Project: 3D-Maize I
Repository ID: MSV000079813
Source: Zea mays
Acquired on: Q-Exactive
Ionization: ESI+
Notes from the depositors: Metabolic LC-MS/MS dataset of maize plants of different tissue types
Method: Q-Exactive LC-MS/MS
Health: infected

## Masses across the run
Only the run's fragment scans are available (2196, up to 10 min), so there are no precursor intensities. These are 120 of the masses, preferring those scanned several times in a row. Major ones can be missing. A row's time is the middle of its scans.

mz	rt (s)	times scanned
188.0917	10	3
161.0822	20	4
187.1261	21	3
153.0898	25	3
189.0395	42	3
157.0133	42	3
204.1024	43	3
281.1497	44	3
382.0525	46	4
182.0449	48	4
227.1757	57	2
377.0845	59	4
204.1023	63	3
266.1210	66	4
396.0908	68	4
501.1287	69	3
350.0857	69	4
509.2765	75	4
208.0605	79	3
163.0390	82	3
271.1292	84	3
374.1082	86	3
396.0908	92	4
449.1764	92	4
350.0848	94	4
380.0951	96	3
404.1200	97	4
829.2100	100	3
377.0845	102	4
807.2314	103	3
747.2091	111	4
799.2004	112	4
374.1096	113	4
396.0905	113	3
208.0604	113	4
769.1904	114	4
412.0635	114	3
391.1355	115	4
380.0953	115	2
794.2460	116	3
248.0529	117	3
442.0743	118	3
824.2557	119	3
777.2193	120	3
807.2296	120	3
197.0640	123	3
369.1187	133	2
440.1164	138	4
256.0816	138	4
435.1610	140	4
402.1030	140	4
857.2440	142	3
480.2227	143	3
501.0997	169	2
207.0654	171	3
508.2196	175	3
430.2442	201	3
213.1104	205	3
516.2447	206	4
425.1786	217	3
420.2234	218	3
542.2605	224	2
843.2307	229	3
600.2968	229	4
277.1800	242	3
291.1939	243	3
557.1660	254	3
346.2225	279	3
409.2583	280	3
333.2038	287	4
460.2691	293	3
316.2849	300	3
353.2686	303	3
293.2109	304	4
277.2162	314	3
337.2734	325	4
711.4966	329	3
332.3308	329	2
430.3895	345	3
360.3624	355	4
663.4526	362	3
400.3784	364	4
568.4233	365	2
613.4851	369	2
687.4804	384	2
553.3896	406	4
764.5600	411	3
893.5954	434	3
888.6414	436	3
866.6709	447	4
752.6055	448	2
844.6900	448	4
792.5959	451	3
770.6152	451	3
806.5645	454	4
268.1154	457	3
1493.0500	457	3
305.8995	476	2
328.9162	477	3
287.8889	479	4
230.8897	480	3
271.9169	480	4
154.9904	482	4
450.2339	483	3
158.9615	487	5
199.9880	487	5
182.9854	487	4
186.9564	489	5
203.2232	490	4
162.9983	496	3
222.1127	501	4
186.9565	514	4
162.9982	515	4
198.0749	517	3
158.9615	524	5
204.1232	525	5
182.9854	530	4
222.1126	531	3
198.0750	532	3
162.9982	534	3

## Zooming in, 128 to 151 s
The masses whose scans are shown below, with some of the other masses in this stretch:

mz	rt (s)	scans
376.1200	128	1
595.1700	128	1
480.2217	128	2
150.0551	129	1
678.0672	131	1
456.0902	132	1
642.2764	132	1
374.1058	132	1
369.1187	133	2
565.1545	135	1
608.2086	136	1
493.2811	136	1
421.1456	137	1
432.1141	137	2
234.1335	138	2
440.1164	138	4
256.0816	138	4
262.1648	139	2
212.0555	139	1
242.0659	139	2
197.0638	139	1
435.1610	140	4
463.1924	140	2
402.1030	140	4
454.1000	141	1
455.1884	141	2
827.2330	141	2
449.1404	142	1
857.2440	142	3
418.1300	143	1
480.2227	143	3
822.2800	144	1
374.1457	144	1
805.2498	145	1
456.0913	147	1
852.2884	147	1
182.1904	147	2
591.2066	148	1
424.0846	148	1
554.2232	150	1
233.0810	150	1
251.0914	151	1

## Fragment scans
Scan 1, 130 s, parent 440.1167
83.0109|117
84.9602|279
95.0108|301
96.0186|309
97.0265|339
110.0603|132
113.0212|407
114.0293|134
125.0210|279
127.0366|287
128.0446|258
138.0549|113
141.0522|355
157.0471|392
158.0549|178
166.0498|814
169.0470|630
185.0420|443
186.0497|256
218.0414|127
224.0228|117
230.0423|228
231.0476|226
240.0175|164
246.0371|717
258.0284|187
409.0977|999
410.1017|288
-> Ion C17H23NNaO11+, likely [M+Na]+ of C17H23NO11; structure open. (p = 0.75).
Fragment ions: 409.0977: C16H20NNaO10+•; 246.0371: C10H9NNaO5+; 231.0476: C7H12NaO7+; 230.0423: C10H9NNaO4+; 185.0420: C6H10NaO5+; 169.0470: C6H10NaO4+; 166.0498: C8H8NO3+; 157.0471: C5H10NaO4+; 141.0522: C5H10NaO3+; 138.0549: C7H8NO2+; 127.0366: C4H8NaO3+; 125.0210: C4H6NaO3+; 113.0212: C3H6NaO3+; 110.0603: C6H8NO+; 97.0265: C3H6NaO2+; 95.0108: C3H4NaO2+; 83.0109: C2H4NaO2+
Possible structures for C17H23NO11 [M+Na]+ (probability): HDM2BOA-glucoside, COc1ccc2c(c1OC)OC(OC1OC(CO)C(O)C(O)C1O)C(=O)N2OC: 44%; other: 56%

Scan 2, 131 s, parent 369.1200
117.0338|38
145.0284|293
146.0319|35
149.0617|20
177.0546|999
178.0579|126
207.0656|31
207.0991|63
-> No confident formula. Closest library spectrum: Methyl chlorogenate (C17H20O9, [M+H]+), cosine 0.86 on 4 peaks; too weak to name it.

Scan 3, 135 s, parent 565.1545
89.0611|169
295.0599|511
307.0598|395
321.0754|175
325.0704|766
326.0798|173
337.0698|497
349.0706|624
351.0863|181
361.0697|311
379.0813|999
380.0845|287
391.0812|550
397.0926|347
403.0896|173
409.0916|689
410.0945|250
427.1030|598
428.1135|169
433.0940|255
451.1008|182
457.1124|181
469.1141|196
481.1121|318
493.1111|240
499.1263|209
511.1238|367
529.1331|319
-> Ion formula C26H29O14+; adduct and structure open.

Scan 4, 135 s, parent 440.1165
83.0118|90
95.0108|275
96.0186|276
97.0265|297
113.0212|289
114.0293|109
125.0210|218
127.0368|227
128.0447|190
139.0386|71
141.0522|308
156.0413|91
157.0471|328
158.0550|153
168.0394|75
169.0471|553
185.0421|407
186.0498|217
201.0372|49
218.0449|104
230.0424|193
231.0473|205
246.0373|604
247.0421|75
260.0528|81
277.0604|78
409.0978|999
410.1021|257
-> Ion C17H23NNaO11+, likely [M+Na]+ of C17H23NO11; structure open. (p = 0.78).
Fragment ions: 409.0978: C16H20NNaO10+•; 260.0528: C11H11NNaO5+; 246.0373: C10H9NNaO5+; 231.0473: C7H12NaO7+; 230.0424: C10H9NNaO4+; 218.0449: C11H8NO4+; 201.0372: C6H10NaO6+; 185.0421: C6H10NaO5+; 169.0471: C6H10NaO4+; 157.0471: C5H10NaO4+; 141.0522: C5H10NaO3+; 139.0386: C7H7O3+; 127.0368: C4H8NaO3+; 125.0210: C4H6NaO3+; 113.0212: C3H6NaO3+; 97.0265: C3H6NaO2+; 95.0108: C3H4NaO2+
Possible structures for C17H23NO11 [M+Na]+ (probability): HDM2BOA-glucoside, COc1ccc2c(c1OC)OC(OC1OC(CO)C(O)C(O)C1O)C(=O)N2OC: 44%; other: 56%

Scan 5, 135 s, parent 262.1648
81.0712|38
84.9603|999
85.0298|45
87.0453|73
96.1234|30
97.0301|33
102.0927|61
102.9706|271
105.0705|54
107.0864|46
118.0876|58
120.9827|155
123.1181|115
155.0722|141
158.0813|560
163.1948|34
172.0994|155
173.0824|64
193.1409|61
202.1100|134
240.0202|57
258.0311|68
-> Ion formula probably C12H24NO5+. The call may need more than this one scan. Some main peaks are unassigned, so the spectrum may be mixed.

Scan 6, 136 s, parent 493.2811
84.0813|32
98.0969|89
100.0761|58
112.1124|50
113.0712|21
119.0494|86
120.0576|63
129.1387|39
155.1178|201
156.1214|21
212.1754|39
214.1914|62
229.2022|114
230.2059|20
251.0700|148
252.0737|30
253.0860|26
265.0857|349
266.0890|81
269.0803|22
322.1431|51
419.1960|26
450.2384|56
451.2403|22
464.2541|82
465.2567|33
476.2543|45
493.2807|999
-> [M+H]+ of C28H36N4O4; a weak lead is O=C1C2c3cc(ccc3OC2c2ccc(O)cc2)C2CC(O)=NCCCN1CCCCNCCCN2 or something close to it. (p = 0.51). Likely class: 2-arylbenzofuran flavonoids.
Fragment ions: 493.2807: precursor; 476.2543: C28H34N3O4+; 464.2541: C27H34N3O4+; 450.2384: C26H32N3O4+; 419.1960: C25H27N2O4+; 265.0857: C17H13O3+; 253.0860: C16H13O3+; 251.0700: C16H11O3+; 229.2022: C11H25N4O+; 214.1914: C11H24N3O+; 212.1754: C11H22N3O+; 155.1178: C8H15N2O+; 129.1387: C7H17N2+; 120.0576: C8H8O+•; 119.0494: C8H7O+; 113.0712: C5H9N2O+; 112.1124: C7H14N+; 100.0761: C5H10NO+; 98.0969: C6H12N+; 84.0813: C5H10N+
Possible structures for C28H36N4O4 [M+H]+ (probability): O=C1C2c3cc(ccc3OC2c2ccc(O)cc2)C2CC(O)=NCCCN1CCCCNCCCN2: 35%; O=C1CC2NCCCNCCCCN(CCCN1)C(=O)C=Cc1ccc(O)c(c1)Oc1ccc2cc1: 12%; O=C1CC2NCCCNCCCCN(CCCN1)C(=O)C1c3c(cccc32)OC1c1ccc(O)cc1: 11%; O=C1CC2NCCCCNCCCN(CCCN1)C(=O)C1c3cc2ccc3OC1c1ccc(O)cc1: 6%; other: 36%

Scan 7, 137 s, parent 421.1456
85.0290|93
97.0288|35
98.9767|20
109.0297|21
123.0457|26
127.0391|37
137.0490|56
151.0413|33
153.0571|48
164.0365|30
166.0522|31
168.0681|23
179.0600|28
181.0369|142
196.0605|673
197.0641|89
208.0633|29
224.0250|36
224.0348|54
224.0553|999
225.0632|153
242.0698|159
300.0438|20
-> [M+NH4]+ of C16H21NO11; probably COc1ccc2c(c1OC)OC(OC1OC(CO)C(O)C(O)C1O)C(=O)N2O or a near isomer. (p = 0.71). Likely class: Organooxygen compounds.
Fragment ions: 242.0698: C13H10N2O3+•; 225.0632: C10H11NO5+•; 224.0553: C10H10NO5+; 196.0605: C9H10NO4+; 181.0369: C8H7NO4+•; 85.0290: C4H5O2+

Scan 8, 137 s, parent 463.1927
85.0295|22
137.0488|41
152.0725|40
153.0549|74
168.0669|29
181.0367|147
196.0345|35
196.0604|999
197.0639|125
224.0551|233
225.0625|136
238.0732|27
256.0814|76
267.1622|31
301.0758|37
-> Ion C19H31N2O11+, likely [M+NH4]+ of C19H27NO11; structure open. (p = 0.74).
Fragment ions: 256.0814: C11H14NO6+; 224.0551: C10H10NO5+; 196.0604: C9H10NO4+; 181.0367: C8H7NO4+•; 153.0549: C8H9O3+

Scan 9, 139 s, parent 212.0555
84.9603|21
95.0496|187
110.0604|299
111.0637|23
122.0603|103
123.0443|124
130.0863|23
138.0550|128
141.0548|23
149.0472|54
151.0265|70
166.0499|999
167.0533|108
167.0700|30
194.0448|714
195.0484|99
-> Likely DIMBOA, COc1ccc2c(c1)OC(O)C(=O)N2O (C9H9NO5, [M+H]+). (p = 0.79). Likely class: Benzoxazines.
Fragment ions: 194.0448: C9H8NO4+; 166.0499: C8H8NO3+; 138.0550: C7H8NO2+; 123.0443: C7H7O2+; 122.0603: C7H8NO+; 110.0604: C6H8NO+; 95.0496: C6H7O+
Possible structures for C9H9NO5 [M+H]+ (probability): DIMBOA, COc1ccc2c(c1)OC(O)C(=O)N2O: 79%; other: 21%

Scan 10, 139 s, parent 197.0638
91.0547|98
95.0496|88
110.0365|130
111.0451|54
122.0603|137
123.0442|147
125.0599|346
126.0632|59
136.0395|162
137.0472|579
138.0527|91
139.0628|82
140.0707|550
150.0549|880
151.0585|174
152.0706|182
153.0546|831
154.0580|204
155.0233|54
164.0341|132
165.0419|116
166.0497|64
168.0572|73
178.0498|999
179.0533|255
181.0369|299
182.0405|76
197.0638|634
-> Ion C9H10NO4+, likely [M+H]+ of C9H9NO4; structure open. What was isolated is the M+1 isotope of that ion. (p = 0.90)

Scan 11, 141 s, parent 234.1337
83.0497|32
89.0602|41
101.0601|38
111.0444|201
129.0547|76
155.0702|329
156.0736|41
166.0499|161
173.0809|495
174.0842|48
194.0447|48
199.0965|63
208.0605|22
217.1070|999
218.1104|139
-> Ion formula C10H20NO5+; adduct and structure open. (p = 1.00).
Fragment ions: 217.1070: C10H17O5+; 199.0965: C10H15O4+; 173.0809: C8H13O4+; 155.0702: C8H11O3+; 129.0547: C6H9O3+; 111.0444: C6H7O2+; 89.0602: C4H9O2+

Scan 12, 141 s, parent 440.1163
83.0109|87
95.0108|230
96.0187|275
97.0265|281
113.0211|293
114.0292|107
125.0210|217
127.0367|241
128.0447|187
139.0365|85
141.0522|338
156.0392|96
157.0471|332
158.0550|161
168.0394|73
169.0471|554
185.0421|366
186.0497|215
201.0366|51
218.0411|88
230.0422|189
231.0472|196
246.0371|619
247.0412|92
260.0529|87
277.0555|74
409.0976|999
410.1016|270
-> Ion C17H23NNaO11+, likely [M+Na]+ of C17H23NO11; structure open. (p = 0.78).
Fragment ions: 409.0976: C16H20NNaO10+•; 277.0555: C10H13O9+; 260.0529: C11H11NNaO5+; 246.0371: C10H9NNaO5+; 231.0472: C7H12NaO7+; 230.0422: C10H9NNaO4+; 201.0366: C6H10NaO6+; 185.0421: C6H10NaO5+; 169.0471: C6H10NaO4+; 157.0471: C5H10NaO4+; 141.0522: C5H10NaO3+; 139.0365: C5H8NaO3+; 127.0367: C4H8NaO3+; 125.0210: C4H6NaO3+; 113.0211: C3H6NaO3+; 97.0265: C3H6NaO2+; 95.0108: C3H4NaO2+; 83.0109: C2H4NaO2+
Possible structures for C17H23NO11 [M+Na]+ (probability): HDM2BOA-glucoside, COc1ccc2c(c1OC)OC(OC1OC(CO)C(O)C(O)C1O)C(=O)N2OC: 44%; other: 56%

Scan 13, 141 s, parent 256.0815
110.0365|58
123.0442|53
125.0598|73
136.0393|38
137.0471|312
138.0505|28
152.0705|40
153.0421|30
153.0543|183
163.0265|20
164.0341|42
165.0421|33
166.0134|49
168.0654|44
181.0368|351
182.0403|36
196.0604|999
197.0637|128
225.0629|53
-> Ion C11H14NO6+, likely [M+H]+ of C11H13NO6; structure open. (p = 0.98).
Fragment ions: 196.0604: C9H10NO4+; 181.0368: C8H7NO4+•; 168.0654: C8H10NO3+; 166.0134: C7H4NO4+; 164.0341: C8H6NO3+; 153.0543: C8H9O3+; 152.0705: C8H10NO2+; 137.0471: C7H7NO2+•; 125.0598: C7H9O2+; 123.0442: C7H7O2+

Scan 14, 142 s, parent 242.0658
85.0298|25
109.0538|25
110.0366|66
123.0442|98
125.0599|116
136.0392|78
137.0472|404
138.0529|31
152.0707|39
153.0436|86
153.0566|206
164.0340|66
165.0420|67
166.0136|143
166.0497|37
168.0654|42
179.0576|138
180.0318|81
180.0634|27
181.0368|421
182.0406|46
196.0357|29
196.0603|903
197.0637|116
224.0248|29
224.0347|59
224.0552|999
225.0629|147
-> Ion C10H12NO6+, likely [M+H]+ of C10H11NO6; structure open. (p = 1.00).
Fragment ions: 225.0629: C10H11NO5+•; 224.0552: C10H10NO5+; 196.0603: C9H10NO4+; 181.0368: C8H7NO4+•; 179.0576: C9H9NO3+•; 168.0654: C8H10NO3+; 166.0136: C7H4NO4+; 164.0340: C8H6NO3+; 137.0472: C7H7NO2+•; 136.0392: C7H6NO2+; 125.0599: C7H9O2+; 123.0442: C7H7O2+
Possible structures for C10H11NO6 [M+H]+ (probability): 2,4-Dihydroxy-7,8-dimethoxy-2H-1,4-benzoxazin-3(4H)-one, COc1ccc2c(c1OC)OC(O)C(=O)N2O: 15%; 2,4-Dihydroxy-6,7-dimethoxy-2H-1,4-benzoxazin-3(4H)-one, COc1cc2c(cc1OC)N(O)C(=O)C(O)O2: 8%; COc1cc(CC(=O)O)c([N+](=O)[O-])cc1OC: 4%; other: 73%

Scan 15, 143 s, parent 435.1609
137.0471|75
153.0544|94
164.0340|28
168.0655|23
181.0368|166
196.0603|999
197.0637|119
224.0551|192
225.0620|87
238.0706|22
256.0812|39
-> This mass peaks at the same time as that of scan 1, and the two masses fit one molecule, C17H23NO11, as [M+Na]+ there and [M+NH4]+ here. The ion is then C17H27N2O11+.
Fragment ions: 225.0620: C7H13O8+; 224.0551: C10H10NO5+; 196.0603: C9H10NO4+; 181.0368: C8H7NO4+•; 153.0544: C8H9O3+
Possible structures for C17H23NO11 [M+NH4]+ (probability): HDM2BOA-glucoside, COc1ccc2c(c1OC)OC(OC1OC(CO)C(O)C(O)C1O)C(=O)N2OC: 48%; other: 52%

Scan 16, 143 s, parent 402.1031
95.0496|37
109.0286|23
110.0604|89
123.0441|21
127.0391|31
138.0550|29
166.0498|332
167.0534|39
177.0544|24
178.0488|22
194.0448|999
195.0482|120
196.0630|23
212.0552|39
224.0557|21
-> Ion C16H20NO11+, likely [M+H]+ of C16H19NO11; structure open. (p = 0.99).
Fragment ions: 194.0448: C9H8NO4+; 166.0498: C8H8NO3+; 110.0604: C6H8NO+

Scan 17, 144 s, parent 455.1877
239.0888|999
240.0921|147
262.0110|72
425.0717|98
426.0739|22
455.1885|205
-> Reads as metal adduct ion. (p = 0.53)

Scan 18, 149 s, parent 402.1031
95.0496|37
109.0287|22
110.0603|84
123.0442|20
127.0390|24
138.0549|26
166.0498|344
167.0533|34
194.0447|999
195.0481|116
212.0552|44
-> Ion C16H20NO11+, likely [M+H]+ of C16H19NO11; structure open. (p = 0.99).
Fragment ions: 212.0552: C9H10NO5+; 194.0447: C9H8NO4+; 166.0498: C8H8NO3+; 110.0603: C6H8NO+

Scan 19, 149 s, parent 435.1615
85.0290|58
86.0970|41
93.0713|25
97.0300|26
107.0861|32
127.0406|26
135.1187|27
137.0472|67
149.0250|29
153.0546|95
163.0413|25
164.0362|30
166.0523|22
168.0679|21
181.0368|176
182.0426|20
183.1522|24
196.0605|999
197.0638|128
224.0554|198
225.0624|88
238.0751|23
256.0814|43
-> This mass peaks at the same time as that of scan 1, and the two masses fit one molecule, C17H23NO11, as [M+Na]+ there and [M+NH4]+ here. So this ion is probably C17H27N2O11+.
Fragment ions: 256.0814: C11H14NO6+; 224.0554: C10H10NO5+; 196.0605: C9H10NO4+; 181.0368: C8H7NO4+•; 153.0546: C8H9O3+; 86.0970: C5H12N+; 85.0290: C4H5O2+
Possible structures for C17H23NO11 [M+NH4]+ (probability): HDM2BOA-glucoside, COc1ccc2c(c1OC)OC(OC1OC(CO)C(O)C(O)C1O)C(=O)N2OC: 48%; other: 52%

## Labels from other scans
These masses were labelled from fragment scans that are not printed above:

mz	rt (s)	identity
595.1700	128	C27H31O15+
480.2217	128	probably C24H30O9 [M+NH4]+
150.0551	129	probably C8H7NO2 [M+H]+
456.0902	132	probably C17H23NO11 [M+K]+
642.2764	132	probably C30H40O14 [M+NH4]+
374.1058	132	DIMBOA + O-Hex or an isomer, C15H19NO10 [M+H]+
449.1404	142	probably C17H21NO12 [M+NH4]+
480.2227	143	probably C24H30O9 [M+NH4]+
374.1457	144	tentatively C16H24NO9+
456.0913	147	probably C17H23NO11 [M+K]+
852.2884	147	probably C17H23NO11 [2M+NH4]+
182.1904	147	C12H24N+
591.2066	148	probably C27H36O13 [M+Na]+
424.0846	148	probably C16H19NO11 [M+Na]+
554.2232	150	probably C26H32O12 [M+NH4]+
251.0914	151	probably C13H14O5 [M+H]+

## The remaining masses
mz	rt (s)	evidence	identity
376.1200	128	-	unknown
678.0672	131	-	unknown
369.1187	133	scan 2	unknown
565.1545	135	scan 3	probably C26H29O14+
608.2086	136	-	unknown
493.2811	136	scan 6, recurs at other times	tentatively O=C1C2c3cc(ccc3OC2c2ccc(O)cc2)C2CC(O)=NCCCN1CCCCNCCCN2 or an isomer, C28H36N4O4 [M+H]+ (perhaps background, or a peak's tail)
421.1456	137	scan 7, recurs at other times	likely COc1ccc2c(c1OC)OC(OC1OC(CO)C(O)C(O)C1O)C(=O)N2O or an isomer, C16H21NO11 [M+NH4]+ (perhaps background, or a peak's tail)
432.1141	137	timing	probably [M+H]+ of the molecule that gives 449.1404 (C17H21NO12)
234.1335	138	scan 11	C10H20NO5+
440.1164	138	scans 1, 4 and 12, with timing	probably [M+Na]+ of the molecule that gives 435.1610 (C17H23NO11)
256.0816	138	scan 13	probably C11H13NO6 [M+H]+
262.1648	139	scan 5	tentatively C12H24NO5+ (the spectrum may be mixed)
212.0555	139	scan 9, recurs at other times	likely DIMBOA, C9H9NO5 [M+H]+ (perhaps background, or a peak's tail)
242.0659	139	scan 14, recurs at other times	probably C10H11NO6 [M+H]+ (perhaps background, or a peak's tail)
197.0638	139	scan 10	perhaps an isotope peak of C9H10NO4+
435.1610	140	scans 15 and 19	probably C17H23NO11 [M+NH4]+
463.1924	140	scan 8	probably C19H27NO11 [M+NH4]+
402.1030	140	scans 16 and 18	probably C16H19NO11 [M+H]+
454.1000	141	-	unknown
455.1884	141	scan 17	probably a metal adduct ion
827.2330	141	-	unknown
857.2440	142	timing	probably [2M+Na]+ of the molecule that gives 435.1610 (C17H23NO11)
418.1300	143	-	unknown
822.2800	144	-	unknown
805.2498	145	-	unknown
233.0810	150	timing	probably [M+H-H2O]+ of the molecule that gives 251.0914 (C13H14O5)

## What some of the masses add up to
- At 140 s, 3 masses probably come from one molecule, C17H23NO11: 435.1610 [M+NH4]+, 440.1164 [M+Na]+ and 857.2440 [2M+Na]+.
- At 142 s, 2 masses probably come from one molecule, C17H21NO12: 449.1404 [M+NH4]+ and 432.1141 [M+H]+.
- At 151 s, 2 masses probably come from one molecule, C13H14O5: 251.0914 [M+H]+ and 233.0810 [M+H-H2O]+.